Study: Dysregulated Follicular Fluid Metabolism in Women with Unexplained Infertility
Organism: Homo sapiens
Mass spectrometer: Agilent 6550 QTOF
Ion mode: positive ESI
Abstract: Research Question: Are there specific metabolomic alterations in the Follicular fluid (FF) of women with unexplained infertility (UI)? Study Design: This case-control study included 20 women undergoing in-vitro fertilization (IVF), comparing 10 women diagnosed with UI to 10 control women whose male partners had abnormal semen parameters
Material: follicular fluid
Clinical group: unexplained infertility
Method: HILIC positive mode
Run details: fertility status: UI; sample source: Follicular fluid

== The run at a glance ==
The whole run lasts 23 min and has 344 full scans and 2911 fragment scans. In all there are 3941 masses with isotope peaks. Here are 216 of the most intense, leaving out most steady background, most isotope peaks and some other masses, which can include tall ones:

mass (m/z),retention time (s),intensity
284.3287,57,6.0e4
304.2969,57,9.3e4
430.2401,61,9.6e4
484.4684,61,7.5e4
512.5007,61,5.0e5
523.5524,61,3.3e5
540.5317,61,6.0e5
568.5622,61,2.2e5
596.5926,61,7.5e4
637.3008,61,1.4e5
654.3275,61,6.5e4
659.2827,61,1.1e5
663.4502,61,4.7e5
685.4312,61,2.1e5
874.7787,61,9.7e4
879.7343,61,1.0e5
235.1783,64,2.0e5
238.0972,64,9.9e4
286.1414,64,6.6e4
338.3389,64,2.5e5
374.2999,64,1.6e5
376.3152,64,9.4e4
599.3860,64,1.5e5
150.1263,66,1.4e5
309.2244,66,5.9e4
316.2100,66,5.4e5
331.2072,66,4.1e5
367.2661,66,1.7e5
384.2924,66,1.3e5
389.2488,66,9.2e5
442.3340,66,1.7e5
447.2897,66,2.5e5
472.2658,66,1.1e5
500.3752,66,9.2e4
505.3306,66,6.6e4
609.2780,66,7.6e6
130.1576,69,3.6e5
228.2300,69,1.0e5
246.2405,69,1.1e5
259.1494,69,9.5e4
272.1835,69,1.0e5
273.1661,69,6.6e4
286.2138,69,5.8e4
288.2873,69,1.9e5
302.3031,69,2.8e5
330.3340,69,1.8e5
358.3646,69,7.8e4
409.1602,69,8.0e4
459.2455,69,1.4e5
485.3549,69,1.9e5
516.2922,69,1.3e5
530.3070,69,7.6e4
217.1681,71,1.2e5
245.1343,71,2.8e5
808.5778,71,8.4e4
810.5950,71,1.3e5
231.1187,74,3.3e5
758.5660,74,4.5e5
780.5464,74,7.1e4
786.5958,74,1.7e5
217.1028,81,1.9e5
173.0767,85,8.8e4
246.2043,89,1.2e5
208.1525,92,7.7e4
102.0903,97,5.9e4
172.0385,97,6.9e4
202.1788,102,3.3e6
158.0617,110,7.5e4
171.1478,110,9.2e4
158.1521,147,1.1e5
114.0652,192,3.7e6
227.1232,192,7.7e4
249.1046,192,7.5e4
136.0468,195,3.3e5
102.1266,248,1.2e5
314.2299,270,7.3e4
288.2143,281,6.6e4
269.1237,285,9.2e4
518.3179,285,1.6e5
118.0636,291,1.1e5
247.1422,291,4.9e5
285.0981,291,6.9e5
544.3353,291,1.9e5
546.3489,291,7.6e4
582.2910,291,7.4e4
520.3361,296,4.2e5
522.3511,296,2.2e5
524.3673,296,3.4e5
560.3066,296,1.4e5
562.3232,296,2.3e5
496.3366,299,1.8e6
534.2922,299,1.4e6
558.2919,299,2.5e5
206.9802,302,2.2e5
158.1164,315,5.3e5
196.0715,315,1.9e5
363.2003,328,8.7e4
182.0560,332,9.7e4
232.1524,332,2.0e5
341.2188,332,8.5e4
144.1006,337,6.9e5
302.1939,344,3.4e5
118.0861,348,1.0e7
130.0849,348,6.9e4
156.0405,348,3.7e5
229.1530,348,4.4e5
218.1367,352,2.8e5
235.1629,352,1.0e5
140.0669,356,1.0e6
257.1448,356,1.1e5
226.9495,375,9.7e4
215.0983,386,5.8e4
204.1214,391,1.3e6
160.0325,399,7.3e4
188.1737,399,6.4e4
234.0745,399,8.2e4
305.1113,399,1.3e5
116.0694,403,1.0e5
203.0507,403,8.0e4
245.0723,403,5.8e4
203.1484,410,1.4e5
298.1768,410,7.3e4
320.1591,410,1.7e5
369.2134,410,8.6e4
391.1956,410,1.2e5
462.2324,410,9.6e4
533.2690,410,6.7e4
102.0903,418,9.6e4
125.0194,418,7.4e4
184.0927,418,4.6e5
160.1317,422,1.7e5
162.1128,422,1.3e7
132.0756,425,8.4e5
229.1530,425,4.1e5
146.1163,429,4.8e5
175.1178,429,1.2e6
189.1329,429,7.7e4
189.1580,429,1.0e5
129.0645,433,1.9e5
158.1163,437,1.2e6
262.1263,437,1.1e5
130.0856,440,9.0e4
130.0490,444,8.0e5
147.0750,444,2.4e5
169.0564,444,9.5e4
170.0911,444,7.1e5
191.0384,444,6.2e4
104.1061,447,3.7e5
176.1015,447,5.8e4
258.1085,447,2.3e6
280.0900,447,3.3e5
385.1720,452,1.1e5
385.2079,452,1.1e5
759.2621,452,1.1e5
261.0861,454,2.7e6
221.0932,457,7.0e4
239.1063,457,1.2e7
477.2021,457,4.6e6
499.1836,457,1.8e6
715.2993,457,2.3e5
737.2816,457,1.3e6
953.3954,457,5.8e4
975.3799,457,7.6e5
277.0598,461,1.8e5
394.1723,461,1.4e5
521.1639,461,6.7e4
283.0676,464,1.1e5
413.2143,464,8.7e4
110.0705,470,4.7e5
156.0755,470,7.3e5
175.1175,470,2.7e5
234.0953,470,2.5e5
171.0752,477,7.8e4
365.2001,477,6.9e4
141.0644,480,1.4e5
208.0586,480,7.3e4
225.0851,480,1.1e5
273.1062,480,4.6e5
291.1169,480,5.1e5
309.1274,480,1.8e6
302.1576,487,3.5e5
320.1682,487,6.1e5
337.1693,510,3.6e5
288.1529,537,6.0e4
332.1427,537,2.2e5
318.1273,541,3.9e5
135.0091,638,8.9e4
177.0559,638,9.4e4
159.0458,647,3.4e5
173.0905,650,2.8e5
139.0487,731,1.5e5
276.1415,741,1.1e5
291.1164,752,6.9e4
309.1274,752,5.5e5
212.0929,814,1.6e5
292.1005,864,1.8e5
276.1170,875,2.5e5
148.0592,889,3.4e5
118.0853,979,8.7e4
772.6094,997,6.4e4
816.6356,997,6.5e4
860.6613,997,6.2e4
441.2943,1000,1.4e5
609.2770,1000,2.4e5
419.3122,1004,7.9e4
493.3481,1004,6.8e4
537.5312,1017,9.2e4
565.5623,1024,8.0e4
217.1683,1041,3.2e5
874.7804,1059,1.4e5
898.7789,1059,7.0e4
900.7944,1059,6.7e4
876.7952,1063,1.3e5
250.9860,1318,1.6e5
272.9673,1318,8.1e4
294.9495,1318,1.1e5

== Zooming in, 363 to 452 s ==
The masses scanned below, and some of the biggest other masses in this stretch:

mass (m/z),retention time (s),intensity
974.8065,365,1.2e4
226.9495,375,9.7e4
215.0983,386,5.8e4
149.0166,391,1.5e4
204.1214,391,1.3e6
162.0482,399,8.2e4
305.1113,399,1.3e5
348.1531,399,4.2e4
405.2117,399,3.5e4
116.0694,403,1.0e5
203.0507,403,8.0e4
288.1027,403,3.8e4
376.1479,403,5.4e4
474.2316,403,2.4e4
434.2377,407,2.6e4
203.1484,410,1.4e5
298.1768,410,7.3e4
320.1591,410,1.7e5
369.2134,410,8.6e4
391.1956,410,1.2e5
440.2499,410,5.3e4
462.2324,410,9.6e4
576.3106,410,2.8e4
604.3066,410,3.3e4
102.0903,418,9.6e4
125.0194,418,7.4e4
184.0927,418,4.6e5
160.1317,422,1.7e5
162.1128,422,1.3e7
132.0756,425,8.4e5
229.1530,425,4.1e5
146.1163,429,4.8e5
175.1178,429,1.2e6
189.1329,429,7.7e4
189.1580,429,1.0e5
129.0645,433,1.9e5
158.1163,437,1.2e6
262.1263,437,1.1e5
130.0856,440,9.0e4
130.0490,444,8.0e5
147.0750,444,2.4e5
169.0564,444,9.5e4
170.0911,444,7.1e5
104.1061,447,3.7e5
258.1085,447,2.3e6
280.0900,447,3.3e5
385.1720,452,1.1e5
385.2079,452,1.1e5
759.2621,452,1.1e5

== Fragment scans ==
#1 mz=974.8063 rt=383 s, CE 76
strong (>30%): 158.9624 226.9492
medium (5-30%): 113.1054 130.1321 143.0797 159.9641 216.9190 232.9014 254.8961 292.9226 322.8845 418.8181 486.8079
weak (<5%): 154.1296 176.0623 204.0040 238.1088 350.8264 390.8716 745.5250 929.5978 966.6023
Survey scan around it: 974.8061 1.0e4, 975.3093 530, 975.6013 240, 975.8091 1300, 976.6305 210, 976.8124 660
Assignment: Fragments with one fitting formula: 143.0797 C6H11N2O2+, 130.1321 C6H16N3+, 113.1054 C6H13N2+.

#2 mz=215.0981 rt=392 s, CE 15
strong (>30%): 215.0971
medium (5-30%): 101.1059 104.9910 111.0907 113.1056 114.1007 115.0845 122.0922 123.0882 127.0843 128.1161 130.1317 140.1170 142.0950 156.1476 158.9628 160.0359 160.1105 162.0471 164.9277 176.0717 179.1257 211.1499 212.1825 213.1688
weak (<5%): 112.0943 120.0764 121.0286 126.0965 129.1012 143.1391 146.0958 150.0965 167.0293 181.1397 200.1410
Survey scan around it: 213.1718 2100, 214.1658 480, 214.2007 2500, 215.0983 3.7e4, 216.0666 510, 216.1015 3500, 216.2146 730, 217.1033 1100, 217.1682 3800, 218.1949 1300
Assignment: Tentative composition C7H16N2NaO4+. This scan alone may not settle the call.

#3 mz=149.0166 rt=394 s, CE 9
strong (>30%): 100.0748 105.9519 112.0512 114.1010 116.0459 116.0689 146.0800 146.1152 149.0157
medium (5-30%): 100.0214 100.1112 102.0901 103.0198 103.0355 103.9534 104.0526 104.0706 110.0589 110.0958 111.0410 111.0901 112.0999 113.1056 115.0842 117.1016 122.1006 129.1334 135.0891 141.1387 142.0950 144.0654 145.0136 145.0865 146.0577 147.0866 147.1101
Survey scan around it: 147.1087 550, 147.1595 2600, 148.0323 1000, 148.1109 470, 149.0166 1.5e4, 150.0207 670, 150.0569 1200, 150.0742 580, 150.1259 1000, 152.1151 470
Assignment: Not annotated.

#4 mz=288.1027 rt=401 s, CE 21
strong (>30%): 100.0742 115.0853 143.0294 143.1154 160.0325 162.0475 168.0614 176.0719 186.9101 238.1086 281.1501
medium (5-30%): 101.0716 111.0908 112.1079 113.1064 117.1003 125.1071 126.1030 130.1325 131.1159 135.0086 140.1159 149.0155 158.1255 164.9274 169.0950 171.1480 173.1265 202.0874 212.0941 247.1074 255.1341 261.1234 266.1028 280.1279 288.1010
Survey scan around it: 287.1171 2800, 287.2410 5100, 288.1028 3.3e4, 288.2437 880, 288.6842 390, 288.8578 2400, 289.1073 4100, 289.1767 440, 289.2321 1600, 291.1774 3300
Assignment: Tentative composition C10H19NNaO7+. Another ion of the same compound would help confirm this. Much of the strong signal is not assigned to this ion.

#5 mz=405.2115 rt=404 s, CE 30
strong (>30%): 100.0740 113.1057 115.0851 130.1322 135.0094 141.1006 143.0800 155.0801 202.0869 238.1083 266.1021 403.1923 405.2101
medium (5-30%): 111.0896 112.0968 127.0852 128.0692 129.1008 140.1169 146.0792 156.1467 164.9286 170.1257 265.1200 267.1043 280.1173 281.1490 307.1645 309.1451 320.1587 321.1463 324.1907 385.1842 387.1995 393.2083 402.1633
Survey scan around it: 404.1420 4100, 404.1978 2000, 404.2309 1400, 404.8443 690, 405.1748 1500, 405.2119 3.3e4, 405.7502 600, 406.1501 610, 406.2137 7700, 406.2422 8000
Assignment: Precursor loses H2O to 387.1995. Fragments with one fitting formula: 146.0792 C6H12NO3+, 143.0800 C6H11N2O2+, 140.1169 C7H14N3+, 130.1322 C6H16N3+, 115.0851 C5H11N2O+, 113.1057 C6H13N2+.

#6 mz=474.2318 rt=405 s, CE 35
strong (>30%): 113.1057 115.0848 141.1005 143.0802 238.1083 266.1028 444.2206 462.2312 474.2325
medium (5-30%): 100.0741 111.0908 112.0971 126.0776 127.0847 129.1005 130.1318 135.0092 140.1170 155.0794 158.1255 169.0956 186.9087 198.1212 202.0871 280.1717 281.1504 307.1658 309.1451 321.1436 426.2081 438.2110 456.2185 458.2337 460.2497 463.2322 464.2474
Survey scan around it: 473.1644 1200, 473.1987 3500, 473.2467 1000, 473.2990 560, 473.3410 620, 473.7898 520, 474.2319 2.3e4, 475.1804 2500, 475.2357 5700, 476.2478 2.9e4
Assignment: Precursor loses CH2O to 444.2206, 2 H2O to 438.2110. Fragments with one fitting formula: 143.0802 C6H11N2O2+, 115.0848 C5H11N2O+, 113.1057 C6H13N2+, 111.0908 C6H11N2+.

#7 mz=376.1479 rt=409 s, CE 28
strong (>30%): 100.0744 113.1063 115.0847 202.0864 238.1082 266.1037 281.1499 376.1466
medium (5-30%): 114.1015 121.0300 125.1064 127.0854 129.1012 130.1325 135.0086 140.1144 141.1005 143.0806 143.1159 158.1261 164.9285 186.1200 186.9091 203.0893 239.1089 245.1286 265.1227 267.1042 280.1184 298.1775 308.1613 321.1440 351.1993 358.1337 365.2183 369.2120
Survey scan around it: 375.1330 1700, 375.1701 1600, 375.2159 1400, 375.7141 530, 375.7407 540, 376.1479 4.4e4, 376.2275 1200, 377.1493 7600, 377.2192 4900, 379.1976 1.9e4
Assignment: Fragments with one fitting formula: 130.1325 C6H16N3+, 125.1064 C7H13N2+, 115.0847 C5H11N2O+, 114.1015 C5H12N3+, 113.1063 C6H13N2+.

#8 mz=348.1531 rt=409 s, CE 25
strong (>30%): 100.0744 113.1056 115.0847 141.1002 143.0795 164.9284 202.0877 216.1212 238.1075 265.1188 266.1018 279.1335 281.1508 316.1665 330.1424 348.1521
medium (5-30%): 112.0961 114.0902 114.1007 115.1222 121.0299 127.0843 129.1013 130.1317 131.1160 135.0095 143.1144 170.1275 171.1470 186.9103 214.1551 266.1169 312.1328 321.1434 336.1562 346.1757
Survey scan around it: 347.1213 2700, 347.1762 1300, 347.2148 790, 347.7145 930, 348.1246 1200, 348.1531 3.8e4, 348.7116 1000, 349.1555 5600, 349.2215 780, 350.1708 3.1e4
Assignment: Precursor loses H2O to 330.1424, HCN to 321.1434, 2 H2O to 312.1328. Fragments with one fitting formula: 143.0795 C6H11N2O2+, 115.1222 C6H15N2+, 115.0847 C5H11N2O+, 114.1007 C5H12N3+, 113.1056 C6H13N2+.

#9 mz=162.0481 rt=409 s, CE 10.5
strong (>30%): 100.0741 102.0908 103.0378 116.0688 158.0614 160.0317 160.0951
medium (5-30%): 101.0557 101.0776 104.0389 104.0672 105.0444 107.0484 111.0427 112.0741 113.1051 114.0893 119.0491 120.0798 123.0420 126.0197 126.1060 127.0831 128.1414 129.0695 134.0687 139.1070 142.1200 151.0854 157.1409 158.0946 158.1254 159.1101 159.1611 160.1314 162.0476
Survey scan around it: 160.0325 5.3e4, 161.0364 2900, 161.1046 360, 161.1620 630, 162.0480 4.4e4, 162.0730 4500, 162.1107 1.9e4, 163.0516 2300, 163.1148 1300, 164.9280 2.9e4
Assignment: Fragments with one fitting formula: 129.0695 C10H9+.

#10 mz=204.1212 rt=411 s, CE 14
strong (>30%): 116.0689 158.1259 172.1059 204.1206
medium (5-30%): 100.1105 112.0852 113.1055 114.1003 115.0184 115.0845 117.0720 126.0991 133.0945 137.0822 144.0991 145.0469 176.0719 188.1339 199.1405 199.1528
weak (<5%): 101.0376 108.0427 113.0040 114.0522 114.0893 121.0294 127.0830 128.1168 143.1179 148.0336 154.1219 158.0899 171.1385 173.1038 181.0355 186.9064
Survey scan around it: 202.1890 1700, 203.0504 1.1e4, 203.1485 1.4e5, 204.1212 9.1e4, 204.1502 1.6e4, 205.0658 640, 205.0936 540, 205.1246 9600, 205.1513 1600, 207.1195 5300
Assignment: Tentative composition C9H18NO4+.

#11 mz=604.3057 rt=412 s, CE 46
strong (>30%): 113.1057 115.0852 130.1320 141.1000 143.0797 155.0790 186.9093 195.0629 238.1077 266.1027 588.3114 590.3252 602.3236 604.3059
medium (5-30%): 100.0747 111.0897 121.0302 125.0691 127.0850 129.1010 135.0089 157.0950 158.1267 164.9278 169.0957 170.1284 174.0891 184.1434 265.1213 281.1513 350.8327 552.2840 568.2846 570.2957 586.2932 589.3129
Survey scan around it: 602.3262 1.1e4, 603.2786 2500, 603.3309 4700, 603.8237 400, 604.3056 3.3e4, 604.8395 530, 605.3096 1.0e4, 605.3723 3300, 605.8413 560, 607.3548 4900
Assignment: Formula candidates: C26H47N5O9P+, score 0.20. Precursor loses H2O to 586.2932, 2 H2O to 568.2846. Fragments with one fitting formula: 158.1267 C7H16N3O+, 143.0797 C6H11N2O2+, 130.1320 C6H16N3+, 115.0852 C5H11N2O+, 113.1057 C6H13N2+.

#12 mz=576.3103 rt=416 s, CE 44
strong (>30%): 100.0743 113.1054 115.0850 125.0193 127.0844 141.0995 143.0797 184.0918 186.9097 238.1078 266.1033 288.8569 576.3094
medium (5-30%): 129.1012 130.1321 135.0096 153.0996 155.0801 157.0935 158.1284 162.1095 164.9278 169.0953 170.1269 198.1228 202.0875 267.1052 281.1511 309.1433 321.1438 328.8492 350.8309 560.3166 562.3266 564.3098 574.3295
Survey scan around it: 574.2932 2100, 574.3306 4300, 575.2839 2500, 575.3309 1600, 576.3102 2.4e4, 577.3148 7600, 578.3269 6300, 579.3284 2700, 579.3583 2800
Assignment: Fragments with one fitting formula: 170.1269 C8H16N3O+, 143.0797 C6H11N2O2+, 130.1321 C6H16N3+, 115.0850 C5H11N2O+, 113.1054 C6H13N2+.

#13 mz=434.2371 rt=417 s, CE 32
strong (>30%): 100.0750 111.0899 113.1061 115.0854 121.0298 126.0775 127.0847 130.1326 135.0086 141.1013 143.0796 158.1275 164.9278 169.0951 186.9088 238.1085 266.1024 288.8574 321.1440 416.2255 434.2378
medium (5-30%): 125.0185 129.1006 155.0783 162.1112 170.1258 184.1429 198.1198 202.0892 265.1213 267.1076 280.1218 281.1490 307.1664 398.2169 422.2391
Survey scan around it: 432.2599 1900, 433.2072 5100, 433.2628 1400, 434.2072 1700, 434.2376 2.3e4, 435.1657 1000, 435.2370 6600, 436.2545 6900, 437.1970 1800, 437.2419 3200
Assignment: Precursor loses H2O to 416.2255, 2 H2O to 398.2169. Fragments with one fitting formula: 143.0796 C6H11N2O2+, 141.1013 C7H13N2O+, 130.1326 C6H16N3+, 115.0854 C5H11N2O+, 113.1061 C6H13N2+, 111.0899 C6H11N2+.

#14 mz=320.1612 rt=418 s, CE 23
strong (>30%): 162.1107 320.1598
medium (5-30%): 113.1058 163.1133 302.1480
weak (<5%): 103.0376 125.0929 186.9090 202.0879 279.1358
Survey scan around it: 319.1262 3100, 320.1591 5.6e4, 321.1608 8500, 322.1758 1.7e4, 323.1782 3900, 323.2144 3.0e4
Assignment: Fragments with one fitting formula: 113.1058 C6H13N2+.

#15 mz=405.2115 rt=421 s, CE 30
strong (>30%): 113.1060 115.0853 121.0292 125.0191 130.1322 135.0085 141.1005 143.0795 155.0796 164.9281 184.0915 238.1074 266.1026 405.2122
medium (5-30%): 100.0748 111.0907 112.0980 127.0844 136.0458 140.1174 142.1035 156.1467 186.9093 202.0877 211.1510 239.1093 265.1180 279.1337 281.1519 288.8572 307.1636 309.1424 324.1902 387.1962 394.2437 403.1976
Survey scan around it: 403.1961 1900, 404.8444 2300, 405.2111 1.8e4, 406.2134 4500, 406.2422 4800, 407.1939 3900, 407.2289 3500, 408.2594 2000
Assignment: Fragments with one fitting formula: 143.0795 C6H11N2O2+, 130.1322 C6H16N3+, 115.0853 C5H11N2O+, 113.1060 C6H13N2+, 111.0907 C6H11N2+.

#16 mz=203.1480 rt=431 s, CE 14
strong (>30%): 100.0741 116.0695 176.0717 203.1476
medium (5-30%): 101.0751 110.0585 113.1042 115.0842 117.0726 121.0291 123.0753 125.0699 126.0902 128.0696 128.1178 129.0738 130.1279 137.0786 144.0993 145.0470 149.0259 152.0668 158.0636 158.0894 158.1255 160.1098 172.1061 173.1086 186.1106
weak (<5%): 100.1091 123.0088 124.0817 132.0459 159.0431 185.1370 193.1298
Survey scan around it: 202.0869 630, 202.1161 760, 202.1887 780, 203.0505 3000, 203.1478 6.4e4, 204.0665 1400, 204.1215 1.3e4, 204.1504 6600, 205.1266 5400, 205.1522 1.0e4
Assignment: Tentative composition C8H19N4O2+. This spectrum alone may not be enough to confirm it. Estimated probability 0.58.
Ranked candidates for C8H18N4O2 [M+H]+:
- Symmetric dimethylarginine, CN=C(NC)NCCCC(N)C(=O)O (22%)
- other (78%)
Peaks:
- 203.1476: C8H19N4O2+ precursor
- 172.1061: C7H14N3O2+
- 128.1178: C6H14N3+
- 128.0696: C6H10NO2+
- 126.0902: C7H12NO+
- 125.0699: C6H9N2O+
- 116.0695: C5H10NO2+
- 110.0585: C6H8NO+
- 100.0741: C5H10NO+

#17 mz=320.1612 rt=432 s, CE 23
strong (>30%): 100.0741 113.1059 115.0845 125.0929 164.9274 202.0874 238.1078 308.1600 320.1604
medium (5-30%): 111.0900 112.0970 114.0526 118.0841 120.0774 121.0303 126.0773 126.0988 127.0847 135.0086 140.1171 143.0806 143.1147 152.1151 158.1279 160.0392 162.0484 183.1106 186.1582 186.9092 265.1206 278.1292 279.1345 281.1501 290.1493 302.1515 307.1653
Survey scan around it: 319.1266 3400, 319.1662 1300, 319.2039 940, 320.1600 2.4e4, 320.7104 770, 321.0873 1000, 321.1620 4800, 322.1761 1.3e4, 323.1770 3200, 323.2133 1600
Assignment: Reads as metal adduct ion. Estimated probability 0.50.

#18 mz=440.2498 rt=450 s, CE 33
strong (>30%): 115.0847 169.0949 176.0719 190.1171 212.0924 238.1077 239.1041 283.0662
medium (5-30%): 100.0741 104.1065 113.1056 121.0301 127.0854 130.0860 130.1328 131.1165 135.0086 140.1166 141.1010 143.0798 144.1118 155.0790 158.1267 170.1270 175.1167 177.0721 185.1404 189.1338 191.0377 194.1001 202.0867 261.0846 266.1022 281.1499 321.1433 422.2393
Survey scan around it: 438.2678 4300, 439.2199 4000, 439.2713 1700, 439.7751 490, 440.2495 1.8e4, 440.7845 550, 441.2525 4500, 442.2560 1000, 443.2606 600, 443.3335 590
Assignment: Precursor loses H2O to 422.2393. Fragments with one fitting formula: 170.1270 C8H16N3O+, 158.1267 C7H16N3O+, 144.1118 C6H14N3O+, 143.0798 C6H11N2O2+, 140.1166 C7H14N3+, 130.1328 C6H16N3+, 130.0860 C6H12NO2+, 113.1056 C6H13N2+, 104.1065 C5H14NO+. Possible markers: 104.1065 (choline).

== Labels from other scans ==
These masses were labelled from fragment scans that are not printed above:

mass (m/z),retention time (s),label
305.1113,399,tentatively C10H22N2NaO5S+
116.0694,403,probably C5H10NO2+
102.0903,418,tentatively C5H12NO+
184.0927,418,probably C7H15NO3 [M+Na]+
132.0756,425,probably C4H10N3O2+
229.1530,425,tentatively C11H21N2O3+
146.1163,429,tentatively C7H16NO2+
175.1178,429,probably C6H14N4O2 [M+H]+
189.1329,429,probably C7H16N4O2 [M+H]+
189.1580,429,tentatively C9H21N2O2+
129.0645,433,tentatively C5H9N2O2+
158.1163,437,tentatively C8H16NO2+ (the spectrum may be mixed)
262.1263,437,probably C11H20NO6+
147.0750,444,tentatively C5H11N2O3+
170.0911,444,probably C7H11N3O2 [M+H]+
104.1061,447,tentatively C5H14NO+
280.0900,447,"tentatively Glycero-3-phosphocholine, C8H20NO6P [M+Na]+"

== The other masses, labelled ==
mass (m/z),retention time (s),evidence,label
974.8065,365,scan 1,unknown
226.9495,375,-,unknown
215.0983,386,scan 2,tentatively C7H16N2NaO4+
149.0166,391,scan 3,unknown
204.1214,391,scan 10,tentatively C9H18NO4+
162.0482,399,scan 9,unknown
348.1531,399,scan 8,unknown
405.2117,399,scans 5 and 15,unknown
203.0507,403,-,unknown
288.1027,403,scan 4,tentatively C10H19NNaO7+ (the spectrum may be mixed)
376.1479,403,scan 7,unknown
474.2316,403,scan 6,unknown
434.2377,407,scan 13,unknown
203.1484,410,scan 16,tentatively C8H19N4O2+
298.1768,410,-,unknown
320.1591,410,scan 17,probably a metal adduct ion
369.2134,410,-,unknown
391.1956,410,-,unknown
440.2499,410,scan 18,unknown
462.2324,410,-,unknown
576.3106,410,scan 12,unknown
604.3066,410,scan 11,unknown
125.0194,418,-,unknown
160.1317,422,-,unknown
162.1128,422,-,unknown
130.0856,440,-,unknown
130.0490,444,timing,probably [M+H-NH3]+ of the molecule that gives 147.0750 (tentatively C5H10N2O3)
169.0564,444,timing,probably [M+Na]+ of the molecule that gives 147.0750 (tentatively C5H10N2O3)
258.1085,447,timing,probably [M+H]+ of the molecule that gives 280.0900 (tentatively Glycero-3-phosphocholine)
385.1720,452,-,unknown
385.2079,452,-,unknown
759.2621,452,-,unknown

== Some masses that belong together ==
- At 444 s, 3 masses probably come from one molecule, C5H10N2O3: 147.0750 [M+H]+, 169.0564 [M+Na]+ and 130.0490 [M+H-NH3]+.
- At 447 s, 2 masses probably come from one molecule, tentatively Glycero-3-phosphocholine (C8H20NO6P): 280.0900 [M+Na]+ and 258.1085 [M+H]+.